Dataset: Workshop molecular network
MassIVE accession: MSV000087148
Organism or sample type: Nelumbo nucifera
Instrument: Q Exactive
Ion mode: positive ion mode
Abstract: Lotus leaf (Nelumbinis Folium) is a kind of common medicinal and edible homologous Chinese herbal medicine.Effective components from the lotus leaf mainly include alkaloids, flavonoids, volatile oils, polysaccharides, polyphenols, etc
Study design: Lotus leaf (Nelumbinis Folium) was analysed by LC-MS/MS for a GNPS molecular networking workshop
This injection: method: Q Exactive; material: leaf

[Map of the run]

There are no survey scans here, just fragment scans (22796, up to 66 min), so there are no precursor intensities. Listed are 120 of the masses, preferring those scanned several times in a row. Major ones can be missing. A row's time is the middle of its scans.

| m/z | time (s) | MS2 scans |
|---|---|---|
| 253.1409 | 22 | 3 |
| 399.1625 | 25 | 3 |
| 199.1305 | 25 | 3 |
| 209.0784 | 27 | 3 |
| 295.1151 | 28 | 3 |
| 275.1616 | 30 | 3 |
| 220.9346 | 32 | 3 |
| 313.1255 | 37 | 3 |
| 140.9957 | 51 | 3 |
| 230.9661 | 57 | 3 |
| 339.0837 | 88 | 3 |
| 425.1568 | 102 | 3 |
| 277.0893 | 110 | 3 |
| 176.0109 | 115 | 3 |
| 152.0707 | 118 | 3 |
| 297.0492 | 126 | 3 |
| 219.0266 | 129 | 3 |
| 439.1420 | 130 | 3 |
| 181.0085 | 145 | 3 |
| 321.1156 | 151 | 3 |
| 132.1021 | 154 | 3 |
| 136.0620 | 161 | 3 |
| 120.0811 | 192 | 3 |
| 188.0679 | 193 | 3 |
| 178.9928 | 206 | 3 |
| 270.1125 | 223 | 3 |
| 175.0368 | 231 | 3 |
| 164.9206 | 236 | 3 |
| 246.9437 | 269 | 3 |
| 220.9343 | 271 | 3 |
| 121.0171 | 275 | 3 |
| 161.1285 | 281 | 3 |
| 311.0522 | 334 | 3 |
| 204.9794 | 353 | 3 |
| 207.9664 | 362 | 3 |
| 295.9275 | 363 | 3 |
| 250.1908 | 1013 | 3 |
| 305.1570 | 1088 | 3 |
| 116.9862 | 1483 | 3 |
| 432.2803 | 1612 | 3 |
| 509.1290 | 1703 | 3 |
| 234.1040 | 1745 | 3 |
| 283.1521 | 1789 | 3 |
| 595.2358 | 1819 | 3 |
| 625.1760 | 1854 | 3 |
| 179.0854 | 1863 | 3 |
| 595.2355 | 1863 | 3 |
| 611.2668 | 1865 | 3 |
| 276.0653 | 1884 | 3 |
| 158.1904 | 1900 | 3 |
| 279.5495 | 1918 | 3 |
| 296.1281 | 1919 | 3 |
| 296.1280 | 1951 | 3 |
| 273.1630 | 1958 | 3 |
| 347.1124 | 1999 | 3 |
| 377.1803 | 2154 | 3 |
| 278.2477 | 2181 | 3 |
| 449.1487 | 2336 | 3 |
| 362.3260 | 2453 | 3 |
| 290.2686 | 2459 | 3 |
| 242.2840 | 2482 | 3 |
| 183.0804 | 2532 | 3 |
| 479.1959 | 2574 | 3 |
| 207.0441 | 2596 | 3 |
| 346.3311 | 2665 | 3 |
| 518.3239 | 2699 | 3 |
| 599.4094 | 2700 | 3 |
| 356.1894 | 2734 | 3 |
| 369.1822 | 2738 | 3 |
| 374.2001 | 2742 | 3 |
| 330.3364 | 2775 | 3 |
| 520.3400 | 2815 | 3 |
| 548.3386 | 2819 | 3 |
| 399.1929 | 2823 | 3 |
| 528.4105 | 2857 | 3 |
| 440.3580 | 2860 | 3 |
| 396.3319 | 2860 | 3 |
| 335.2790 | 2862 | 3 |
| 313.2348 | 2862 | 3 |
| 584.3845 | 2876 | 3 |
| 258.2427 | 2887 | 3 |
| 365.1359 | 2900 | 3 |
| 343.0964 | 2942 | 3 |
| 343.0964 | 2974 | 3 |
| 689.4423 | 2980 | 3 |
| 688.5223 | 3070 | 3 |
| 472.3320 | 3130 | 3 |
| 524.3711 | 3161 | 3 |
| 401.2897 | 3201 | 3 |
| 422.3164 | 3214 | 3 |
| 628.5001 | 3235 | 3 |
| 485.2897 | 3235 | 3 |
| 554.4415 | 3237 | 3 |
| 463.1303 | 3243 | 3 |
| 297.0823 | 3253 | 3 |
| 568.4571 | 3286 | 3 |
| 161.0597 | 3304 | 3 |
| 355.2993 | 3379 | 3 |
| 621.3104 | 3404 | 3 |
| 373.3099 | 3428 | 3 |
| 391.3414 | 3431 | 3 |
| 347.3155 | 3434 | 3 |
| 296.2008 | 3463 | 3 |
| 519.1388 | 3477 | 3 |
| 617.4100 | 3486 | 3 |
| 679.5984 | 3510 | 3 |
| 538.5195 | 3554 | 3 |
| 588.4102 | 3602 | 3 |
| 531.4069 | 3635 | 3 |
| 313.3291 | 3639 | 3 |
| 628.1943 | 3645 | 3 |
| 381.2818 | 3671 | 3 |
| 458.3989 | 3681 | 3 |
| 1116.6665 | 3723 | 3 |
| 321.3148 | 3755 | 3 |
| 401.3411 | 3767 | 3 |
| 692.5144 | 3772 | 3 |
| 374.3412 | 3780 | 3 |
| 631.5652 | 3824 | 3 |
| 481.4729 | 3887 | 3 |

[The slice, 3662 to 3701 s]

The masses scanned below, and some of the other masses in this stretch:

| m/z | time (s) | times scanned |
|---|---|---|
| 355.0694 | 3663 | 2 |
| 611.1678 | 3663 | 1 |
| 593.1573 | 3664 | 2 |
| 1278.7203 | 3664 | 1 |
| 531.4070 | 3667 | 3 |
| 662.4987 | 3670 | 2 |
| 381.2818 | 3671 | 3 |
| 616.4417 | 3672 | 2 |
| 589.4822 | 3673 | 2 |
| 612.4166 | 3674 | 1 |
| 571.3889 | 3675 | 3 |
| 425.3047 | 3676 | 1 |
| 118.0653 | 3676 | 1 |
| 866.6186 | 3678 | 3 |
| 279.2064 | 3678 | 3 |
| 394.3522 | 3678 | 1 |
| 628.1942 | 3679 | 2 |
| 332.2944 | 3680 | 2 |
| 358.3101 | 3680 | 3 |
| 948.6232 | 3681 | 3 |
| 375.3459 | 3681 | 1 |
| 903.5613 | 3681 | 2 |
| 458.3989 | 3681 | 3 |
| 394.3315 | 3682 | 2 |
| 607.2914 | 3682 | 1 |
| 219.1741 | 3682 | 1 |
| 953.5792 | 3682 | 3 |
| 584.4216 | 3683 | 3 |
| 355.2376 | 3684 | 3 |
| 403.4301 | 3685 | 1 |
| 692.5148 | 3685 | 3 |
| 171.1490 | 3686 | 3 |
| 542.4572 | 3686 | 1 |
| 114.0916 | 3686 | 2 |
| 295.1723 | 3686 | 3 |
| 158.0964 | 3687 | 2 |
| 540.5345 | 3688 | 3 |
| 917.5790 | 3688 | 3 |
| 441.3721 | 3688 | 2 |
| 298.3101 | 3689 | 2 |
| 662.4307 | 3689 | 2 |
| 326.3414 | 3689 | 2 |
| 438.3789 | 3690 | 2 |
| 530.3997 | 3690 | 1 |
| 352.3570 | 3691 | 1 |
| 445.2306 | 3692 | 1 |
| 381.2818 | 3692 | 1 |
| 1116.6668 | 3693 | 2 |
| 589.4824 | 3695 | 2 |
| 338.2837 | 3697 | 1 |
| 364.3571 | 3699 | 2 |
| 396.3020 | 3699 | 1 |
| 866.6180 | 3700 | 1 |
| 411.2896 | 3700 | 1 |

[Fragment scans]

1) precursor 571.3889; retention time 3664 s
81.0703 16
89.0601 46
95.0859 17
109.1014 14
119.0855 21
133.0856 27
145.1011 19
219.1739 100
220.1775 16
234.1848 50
Low-mass fragments fit 145.1011 C11H13+, 133.0856 C6H13O3+, 119.0855 C9H11+, 95.0859 C7H11+, 89.0601 C4H9O2+. Often a marker: 133.0856 (polyethylene glycol unit), 89.0601 (polyethylene glycol unit); isomers are possible.

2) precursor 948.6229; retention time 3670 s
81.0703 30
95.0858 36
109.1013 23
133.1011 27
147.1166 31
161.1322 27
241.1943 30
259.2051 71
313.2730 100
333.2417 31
Low-mass fragments fit 161.1322 C12H17+, 147.1166 C11H15+, 133.1011 C10H13+, 95.0858 C7H11+, 81.0703 C6H9+.

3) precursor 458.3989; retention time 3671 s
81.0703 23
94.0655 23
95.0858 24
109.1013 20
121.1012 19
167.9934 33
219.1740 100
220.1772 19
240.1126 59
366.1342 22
Assigned product ions: 219.1740 C15H23O+, 109.1013 C8H13+, 95.0858 C7H11+, 81.0703 C6H9+. Ion formula C30H52NO2+; adduct and structure open. Confidence 1.00.

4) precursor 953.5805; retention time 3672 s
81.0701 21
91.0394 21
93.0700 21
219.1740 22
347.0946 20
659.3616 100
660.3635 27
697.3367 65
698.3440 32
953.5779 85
Low-mass fragments fit 93.0700 C7H9+, 91.0394 C3H7O3+, 81.0701 C6H9+.

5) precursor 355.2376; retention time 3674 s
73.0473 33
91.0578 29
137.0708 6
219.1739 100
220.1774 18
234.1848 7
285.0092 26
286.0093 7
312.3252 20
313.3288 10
Peaks explained: 234.1848 C15H24NO+, 219.1739 C15H23O+, 137.0708 C7H9N2O+. Tentatively 1-[(3,5-ditert-butyl-4-hydroxyphenyl)methyl]-3-phenylurea, CC(C)(C)c1cc(CNC(=O)Nc2ccccc2)cc(C(C)(C)C)c1O or a related isomer (C22H30N2O2, [M+H]+). Some main peaks are unassigned, so the spectrum may be mixed.

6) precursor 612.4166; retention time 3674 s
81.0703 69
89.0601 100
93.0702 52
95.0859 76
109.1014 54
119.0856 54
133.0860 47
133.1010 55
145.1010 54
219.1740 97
Low-mass fragments fit 133.1010 C10H13+, 109.1014 C8H13+, 95.0859 C7H11+, 89.0601 C4H9O2+, 81.0703 C6H9+. Often a marker: 89.0601 (polyethylene glycol unit); isomers are possible.

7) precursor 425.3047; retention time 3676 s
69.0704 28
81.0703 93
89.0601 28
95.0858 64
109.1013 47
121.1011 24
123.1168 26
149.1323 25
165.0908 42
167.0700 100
Fragments: 167.0700 C9H11O3+, 95.0858 C7H11+, 81.0703 C6H9+. Likely formula C28H40O3 ([M+H]+, ion C28H41O3+). Confidence 0.91. Likely class: Prenol lipids.
Ranked candidates for C28H40O3 [M+H]+:
- COC1=CC(=O)C(C)=C(CC=C(C)CCC=C(C)CCC=C(C)CCC=C(C)C)C1=O (0.45)
- COC1=CC(=O)C(CC=C(C)CCC=C(C)CCC=C(C)CCC=C(C)C)=C(C)C1=O (in silico) (0.03)
- none of these (0.52)

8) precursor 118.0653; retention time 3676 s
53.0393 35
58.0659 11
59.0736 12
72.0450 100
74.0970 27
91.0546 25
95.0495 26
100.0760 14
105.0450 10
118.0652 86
Losses from the precursor: HCN to 91.0546. Assigned ions: 91.0546 C7H7+, 53.0393 C4H5+. Ion formula C8H8N+; adduct and structure open.

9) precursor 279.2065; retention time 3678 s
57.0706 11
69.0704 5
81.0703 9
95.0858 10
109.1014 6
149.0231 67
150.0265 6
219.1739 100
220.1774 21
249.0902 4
Fragment formulas: 219.1739 C15H23O+, 95.0858 C7H11+, 57.0706 C4H9+. Ion formula probably C16H27N2O2+. Confidence 0.68.
Ranked candidates for C16H26N2O2 [M+H]+:
- (3,5-ditert-butyl-4-hydroxyphenyl)methylurea, CC(C)(C)c1cc(CNC(N)=O)cc(C(C)(C)C)c1O (0.13)
- CN(Cc1cc(C(C)(C)C)c(O)c(C(C)(C)C)c1)N=O (in silico) (0.09)
- none of these (0.78)

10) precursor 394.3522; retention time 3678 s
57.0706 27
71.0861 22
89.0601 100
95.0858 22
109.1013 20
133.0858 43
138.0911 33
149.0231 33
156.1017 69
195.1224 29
Low-mass fragments fit 156.1017 C8H14NO2+, 149.0231 C8H5O3+, 138.0911 C8H12NO+, 133.0858 C6H13O3+, 89.0601 C4H9O2+. Often a marker: 149.0231 (phthalate), 133.0858 (polyethylene glycol unit), 89.0601 (polyethylene glycol unit); isomers are possible.

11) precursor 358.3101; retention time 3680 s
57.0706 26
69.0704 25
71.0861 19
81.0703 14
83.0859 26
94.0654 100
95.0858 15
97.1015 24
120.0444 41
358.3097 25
Assigned ions: 120.0444 C7H6NO+, 94.0654 C6H8N+, 57.0706 C4H9+. Likely formula C24H39NO ([M+H]+, ion C24H40NO+). Confidence 0.78.

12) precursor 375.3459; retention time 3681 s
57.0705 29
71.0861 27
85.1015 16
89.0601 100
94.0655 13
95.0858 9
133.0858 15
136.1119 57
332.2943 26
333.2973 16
Assigned ions: 95.0858 C7H11+, 85.1015 C6H13+, 71.0861 C5H11+, 57.0705 C4H9+. Ion formula probably C22H47O4+. Confidence 0.58.
Ranked candidates for C22H46O4 [M+H]+:
- 2-[2-(2-hexadecoxyethoxy)ethoxy]ethanol, CCCCCCCCCCCCCCCCOCCOCCOCCO (0.29)
- none of these (0.71)

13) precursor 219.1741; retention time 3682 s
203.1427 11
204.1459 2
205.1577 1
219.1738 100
Likely formula C15H22O ([M+H]+, ion C15H23O+). Confidence 0.72.

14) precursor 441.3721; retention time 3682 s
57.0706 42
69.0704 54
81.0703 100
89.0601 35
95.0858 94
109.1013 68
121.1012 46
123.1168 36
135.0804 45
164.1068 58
Fragment formulas: 135.0804 C9H11O+, 121.1012 C9H13+, 109.1013 C8H13+, 95.0858 C7H11+, 81.0703 C6H9+, 69.0704 C5H9+. Ion formula C30H49O2+; adduct and structure open. Confidence 1.00.

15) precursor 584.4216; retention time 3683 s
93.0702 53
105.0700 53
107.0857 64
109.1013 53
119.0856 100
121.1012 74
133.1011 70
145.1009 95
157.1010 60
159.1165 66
Low-mass fragments fit 159.1165 C12H15+, 145.1009 C11H13+, 133.1011 C10H13+, 121.1012 C9H13+, 119.0856 C9H11+.

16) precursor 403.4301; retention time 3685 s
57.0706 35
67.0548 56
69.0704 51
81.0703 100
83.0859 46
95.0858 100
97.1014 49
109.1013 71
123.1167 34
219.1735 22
Peaks explained: 109.1013 C8H13+, 97.1014 C7H13+, 95.0858 C7H11+, 81.0703 C6H9+, 69.0704 C5H9+, 67.0548 C5H7+. Ion formula probably C29H55+. Confidence 0.71.

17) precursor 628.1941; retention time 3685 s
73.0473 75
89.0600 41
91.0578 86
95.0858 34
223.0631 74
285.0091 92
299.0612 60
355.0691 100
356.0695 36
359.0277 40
Likely siloxane background ion. Confidence 0.95.

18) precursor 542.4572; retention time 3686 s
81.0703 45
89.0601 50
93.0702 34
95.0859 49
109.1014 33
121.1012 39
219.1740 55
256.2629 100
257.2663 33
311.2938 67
Low-mass fragments fit 121.1012 C9H13+, 95.0859 C7H11+, 93.0702 C7H9+, 89.0601 C4H9O2+, 81.0703 C6H9+. Often a marker: 89.0601 (polyethylene glycol unit); isomers are possible.

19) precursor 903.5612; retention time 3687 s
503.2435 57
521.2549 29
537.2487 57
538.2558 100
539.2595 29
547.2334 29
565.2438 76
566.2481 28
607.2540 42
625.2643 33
Tentatively C=Cc1c(C)c2cc3nc(c4c5nc(cc6[nH]c(cc1[nH]2)c(C)c6CC)C(C)=C5C(=O)OC4(O)C(=O)OC)C(CCC(=O)OCC=C(C)CCCC(C)CCCC(C)CCCC(C)C)C3C or a related isomer (C55H74N4O7, [M+H]+). Confidence 0.55. Likely class: Tetrapyrroles and derivatives.

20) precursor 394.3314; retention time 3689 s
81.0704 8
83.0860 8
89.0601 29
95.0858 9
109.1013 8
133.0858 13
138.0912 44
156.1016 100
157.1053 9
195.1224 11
Peaks explained: 156.1016 C8H14NO2+, 138.0912 C8H12NO+, 95.0858 C7H11+. Ion formula C24H44NO3+; adduct and structure open. Confidence 0.99.

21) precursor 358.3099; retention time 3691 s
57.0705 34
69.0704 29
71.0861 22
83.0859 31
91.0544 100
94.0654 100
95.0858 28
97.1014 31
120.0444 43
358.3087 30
Fragments: 120.0444 C7H6NO+, 94.0654 C6H8N+, 91.0544 C7H7+, 57.0705 C4H9+. Likely formula C24H39NO ([M+H]+, ion C24H40NO+). Confidence 0.77.

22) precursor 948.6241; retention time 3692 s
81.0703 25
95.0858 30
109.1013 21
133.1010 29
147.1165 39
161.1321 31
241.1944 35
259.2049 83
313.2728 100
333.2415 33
Low-mass fragments fit 133.1010 C10H13+, 109.1013 C8H13+, 95.0858 C7H11+, 81.0703 C6H9+.

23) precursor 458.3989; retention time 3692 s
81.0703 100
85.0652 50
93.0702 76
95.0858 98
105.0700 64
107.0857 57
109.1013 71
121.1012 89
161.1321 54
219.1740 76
Fragments: 95.0858 C7H11+, 81.0703 C6H9+. Likely formula C30H48O2 ([M+NH4]+, ion C30H52NO2+). Confidence 0.96.

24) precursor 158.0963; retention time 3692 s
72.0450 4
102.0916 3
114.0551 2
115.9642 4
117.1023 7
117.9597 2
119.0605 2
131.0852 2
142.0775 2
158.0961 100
Losses from the precursor: HCN to 131.0852. Ion formula probably C11H12N+. This spectrum alone may not be enough to confirm it.

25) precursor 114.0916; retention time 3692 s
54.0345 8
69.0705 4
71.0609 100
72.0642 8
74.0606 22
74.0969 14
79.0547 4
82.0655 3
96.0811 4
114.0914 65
Assigned product ions: 74.0606 C3H8NO+, 54.0345 C3H4N+. Likely formula C6H11NO ([M+H]+, ion C6H12NO+).

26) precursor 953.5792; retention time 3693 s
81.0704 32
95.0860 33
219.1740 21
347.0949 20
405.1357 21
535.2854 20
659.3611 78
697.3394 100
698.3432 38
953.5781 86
Low-mass fragments fit 95.0860 C7H11+, 81.0704 C6H9+.

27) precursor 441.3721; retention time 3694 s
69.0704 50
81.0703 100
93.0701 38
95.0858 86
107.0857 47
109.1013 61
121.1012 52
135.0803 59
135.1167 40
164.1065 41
Fragment formulas: 95.0858 C7H11+, 81.0703 C6H9+. Likely formula C30H48O2 ([M+H]+, ion C30H49O2+). Confidence 0.74.

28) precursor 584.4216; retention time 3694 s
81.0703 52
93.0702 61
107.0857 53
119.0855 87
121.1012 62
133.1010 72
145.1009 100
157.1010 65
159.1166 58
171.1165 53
Low-mass fragments fit 157.1010 C12H13+, 145.1009 C11H13+, 133.1010 C10H13+, 121.1012 C9H13+, 119.0855 C9H11+.

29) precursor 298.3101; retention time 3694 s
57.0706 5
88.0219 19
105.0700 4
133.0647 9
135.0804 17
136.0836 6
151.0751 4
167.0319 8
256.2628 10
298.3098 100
Losses from the precursor: C3H6 to 256.2628.

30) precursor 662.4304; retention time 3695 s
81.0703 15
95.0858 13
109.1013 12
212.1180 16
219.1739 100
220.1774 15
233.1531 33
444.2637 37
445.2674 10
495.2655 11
Ion formula probably C30H64NO14+. This spectrum alone may not be enough to confirm it. Confidence 0.55.

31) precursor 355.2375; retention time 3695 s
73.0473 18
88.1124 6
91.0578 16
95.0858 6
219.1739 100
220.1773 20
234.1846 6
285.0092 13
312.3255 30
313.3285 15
Tentatively 1-[(3,5-ditert-butyl-4-hydroxyphenyl)methyl]-3-phenylurea, CC(C)(C)c1cc(CNC(=O)Nc2ccccc2)cc(C(C)(C)C)c1O or a related isomer (C22H30N2O2, [M+H]+). Some main peaks are unassigned, so the spectrum may be mixed.

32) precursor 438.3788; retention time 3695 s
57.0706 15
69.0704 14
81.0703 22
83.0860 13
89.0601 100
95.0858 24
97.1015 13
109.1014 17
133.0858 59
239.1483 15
Low-mass fragments fit 133.0858 C6H13O3+, 109.1014 C8H13+, 95.0858 C7H11+, 89.0601 C4H9O2+, 81.0703 C6H9+. Often a marker: 133.0858 (polyethylene glycol unit), 89.0601 (polyethylene glycol unit); isomers are possible.

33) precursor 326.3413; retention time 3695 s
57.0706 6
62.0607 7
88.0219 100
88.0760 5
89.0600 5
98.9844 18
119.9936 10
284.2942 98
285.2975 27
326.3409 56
Losses from the precursor: C3H6 to 284.2942. Low-mass fragments fit 89.0600 C4H9O2+, 88.0760 C4H10NO+.

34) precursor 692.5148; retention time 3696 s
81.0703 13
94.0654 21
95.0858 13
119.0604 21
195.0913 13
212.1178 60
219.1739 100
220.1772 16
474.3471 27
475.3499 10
Low-mass fragments fit 119.0604 C7H7N2+, 95.0858 C7H11+, 94.0654 C6H8N+, 81.0703 C6H9+.

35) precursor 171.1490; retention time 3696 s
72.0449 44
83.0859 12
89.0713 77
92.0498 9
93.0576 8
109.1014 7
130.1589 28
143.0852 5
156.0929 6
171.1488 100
Assigned ions: 92.0498 C6H6N+, 89.0713 C3H9N2O+, 83.0859 C6H11+, 72.0449 C3H6NO+. [M+H]+ of C9H18N2O; best candidate, uncertain: 3-Cyclohexyl-1,1-dimethylurea, CN(C)C(=O)NC1CCCCC1. Confidence 0.51.
Ranked candidates for C9H18N2O [M+H]+:
- 3-Cyclohexyl-1,1-dimethylurea, CN(C)C(=O)NC1CCCCC1 (0.51)
- none of these (0.49)

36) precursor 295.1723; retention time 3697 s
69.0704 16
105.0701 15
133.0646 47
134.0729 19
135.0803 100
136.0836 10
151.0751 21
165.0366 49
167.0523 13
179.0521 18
Peaks explained: 165.0366 C9H9OS+, 135.0803 C9H11O+. Ion formula probably C17H27O2S+. Confidence 0.79.

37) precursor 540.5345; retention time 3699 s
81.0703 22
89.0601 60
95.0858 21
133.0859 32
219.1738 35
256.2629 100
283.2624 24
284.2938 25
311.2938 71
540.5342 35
Fragments: 256.2629 C16H34NO+, 219.1738 C15H23O+. Ion formula probably C34H70NO3+. Confidence 0.82.

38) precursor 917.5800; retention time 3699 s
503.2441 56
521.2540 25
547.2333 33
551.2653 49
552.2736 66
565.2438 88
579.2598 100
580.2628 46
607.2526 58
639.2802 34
No confident match or formula.

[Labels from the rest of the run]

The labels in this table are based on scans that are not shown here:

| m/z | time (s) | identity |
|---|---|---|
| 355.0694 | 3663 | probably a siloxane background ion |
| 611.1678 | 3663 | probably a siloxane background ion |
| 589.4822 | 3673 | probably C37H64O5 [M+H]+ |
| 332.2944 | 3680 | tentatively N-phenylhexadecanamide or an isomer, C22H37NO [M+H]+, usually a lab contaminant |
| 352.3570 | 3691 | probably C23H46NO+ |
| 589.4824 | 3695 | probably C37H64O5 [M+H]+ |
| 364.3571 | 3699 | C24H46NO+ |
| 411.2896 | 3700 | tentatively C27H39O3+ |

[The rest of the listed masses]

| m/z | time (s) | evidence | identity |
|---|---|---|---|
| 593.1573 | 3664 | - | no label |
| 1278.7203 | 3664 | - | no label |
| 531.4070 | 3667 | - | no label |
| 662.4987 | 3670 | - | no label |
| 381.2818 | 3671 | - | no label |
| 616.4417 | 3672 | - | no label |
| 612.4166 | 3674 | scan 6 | no label |
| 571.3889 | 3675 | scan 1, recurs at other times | no label (perhaps background, or a peak's tail) |
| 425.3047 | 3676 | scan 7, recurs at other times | probably C28H40O3 [M+H]+ (perhaps background, or a peak's tail) |
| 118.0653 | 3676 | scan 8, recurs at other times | probably C8H8N+ (perhaps background, or a peak's tail) |
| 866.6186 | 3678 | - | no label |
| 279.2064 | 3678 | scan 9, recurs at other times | tentatively C16H27N2O2+ (perhaps background, or a peak's tail) |
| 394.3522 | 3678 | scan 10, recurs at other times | no label (perhaps background, or a peak's tail) |
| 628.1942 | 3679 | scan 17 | probably a siloxane background ion |
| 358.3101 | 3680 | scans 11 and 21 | probably C24H39NO [M+H]+ |
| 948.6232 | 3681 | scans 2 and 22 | no label |
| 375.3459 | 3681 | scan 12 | tentatively C22H47O4+ |
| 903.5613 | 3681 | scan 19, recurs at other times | tentatively C=Cc1c(C)c2cc3nc(c4c5nc(cc6[nH]c(cc1[nH]2)c(C)c6CC)C(C)=C5C(=O)OC4(O)C(=O)OC)C(CCC(=O)OCC=C(C)CCCC(C)CCCC(C)CCCC(C)C)C3C or an isomer, C55H74N4O7 [M+H]+ (perhaps background, or a peak's tail) |
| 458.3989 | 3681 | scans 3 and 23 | probably C30H48O2 [M+NH4]+ |
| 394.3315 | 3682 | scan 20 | C24H44NO3+ |
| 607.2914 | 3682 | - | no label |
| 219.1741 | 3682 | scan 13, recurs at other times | probably C15H22O [M+H]+ (perhaps background, or a peak's tail) |
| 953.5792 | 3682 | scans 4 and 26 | no label |
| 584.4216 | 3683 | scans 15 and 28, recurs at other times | no label (perhaps background, or a peak's tail) |
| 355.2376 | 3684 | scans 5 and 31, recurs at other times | tentatively 1-[(3,5-ditert-butyl-4-hydroxyphenyl)methyl]-3-phenylurea or an isomer, C22H30N2O2 [M+H]+ (the spectrum may be mixed) (perhaps background, or a peak's tail) |
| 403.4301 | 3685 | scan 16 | tentatively C29H55+ |
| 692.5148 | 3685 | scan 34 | no label |
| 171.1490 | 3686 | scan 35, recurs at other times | tentatively 3-Cyclohexyl-1,1-dimethylurea, C9H18N2O [M+H]+ (perhaps background, or a peak's tail) |
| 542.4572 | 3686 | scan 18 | no label |
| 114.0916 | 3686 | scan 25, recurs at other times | probably C6H11NO [M+H]+ (perhaps background, or a peak's tail) |
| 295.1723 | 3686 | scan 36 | tentatively C17H27O2S+ |
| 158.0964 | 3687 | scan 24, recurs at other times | tentatively C11H12N+ (perhaps background, or a peak's tail) |
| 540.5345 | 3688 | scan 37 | tentatively C34H70NO3+ |
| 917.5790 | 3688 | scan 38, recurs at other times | no label (perhaps background, or a peak's tail) |
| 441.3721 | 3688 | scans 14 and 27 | probably C30H48O2 [M+H]+ |
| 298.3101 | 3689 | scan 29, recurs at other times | no label (perhaps background, or a peak's tail) |
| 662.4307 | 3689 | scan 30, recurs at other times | tentatively C30H64NO14+ (perhaps background, or a peak's tail) |
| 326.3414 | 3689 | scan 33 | no label |
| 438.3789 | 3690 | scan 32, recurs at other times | no label (perhaps background, or a peak's tail) |
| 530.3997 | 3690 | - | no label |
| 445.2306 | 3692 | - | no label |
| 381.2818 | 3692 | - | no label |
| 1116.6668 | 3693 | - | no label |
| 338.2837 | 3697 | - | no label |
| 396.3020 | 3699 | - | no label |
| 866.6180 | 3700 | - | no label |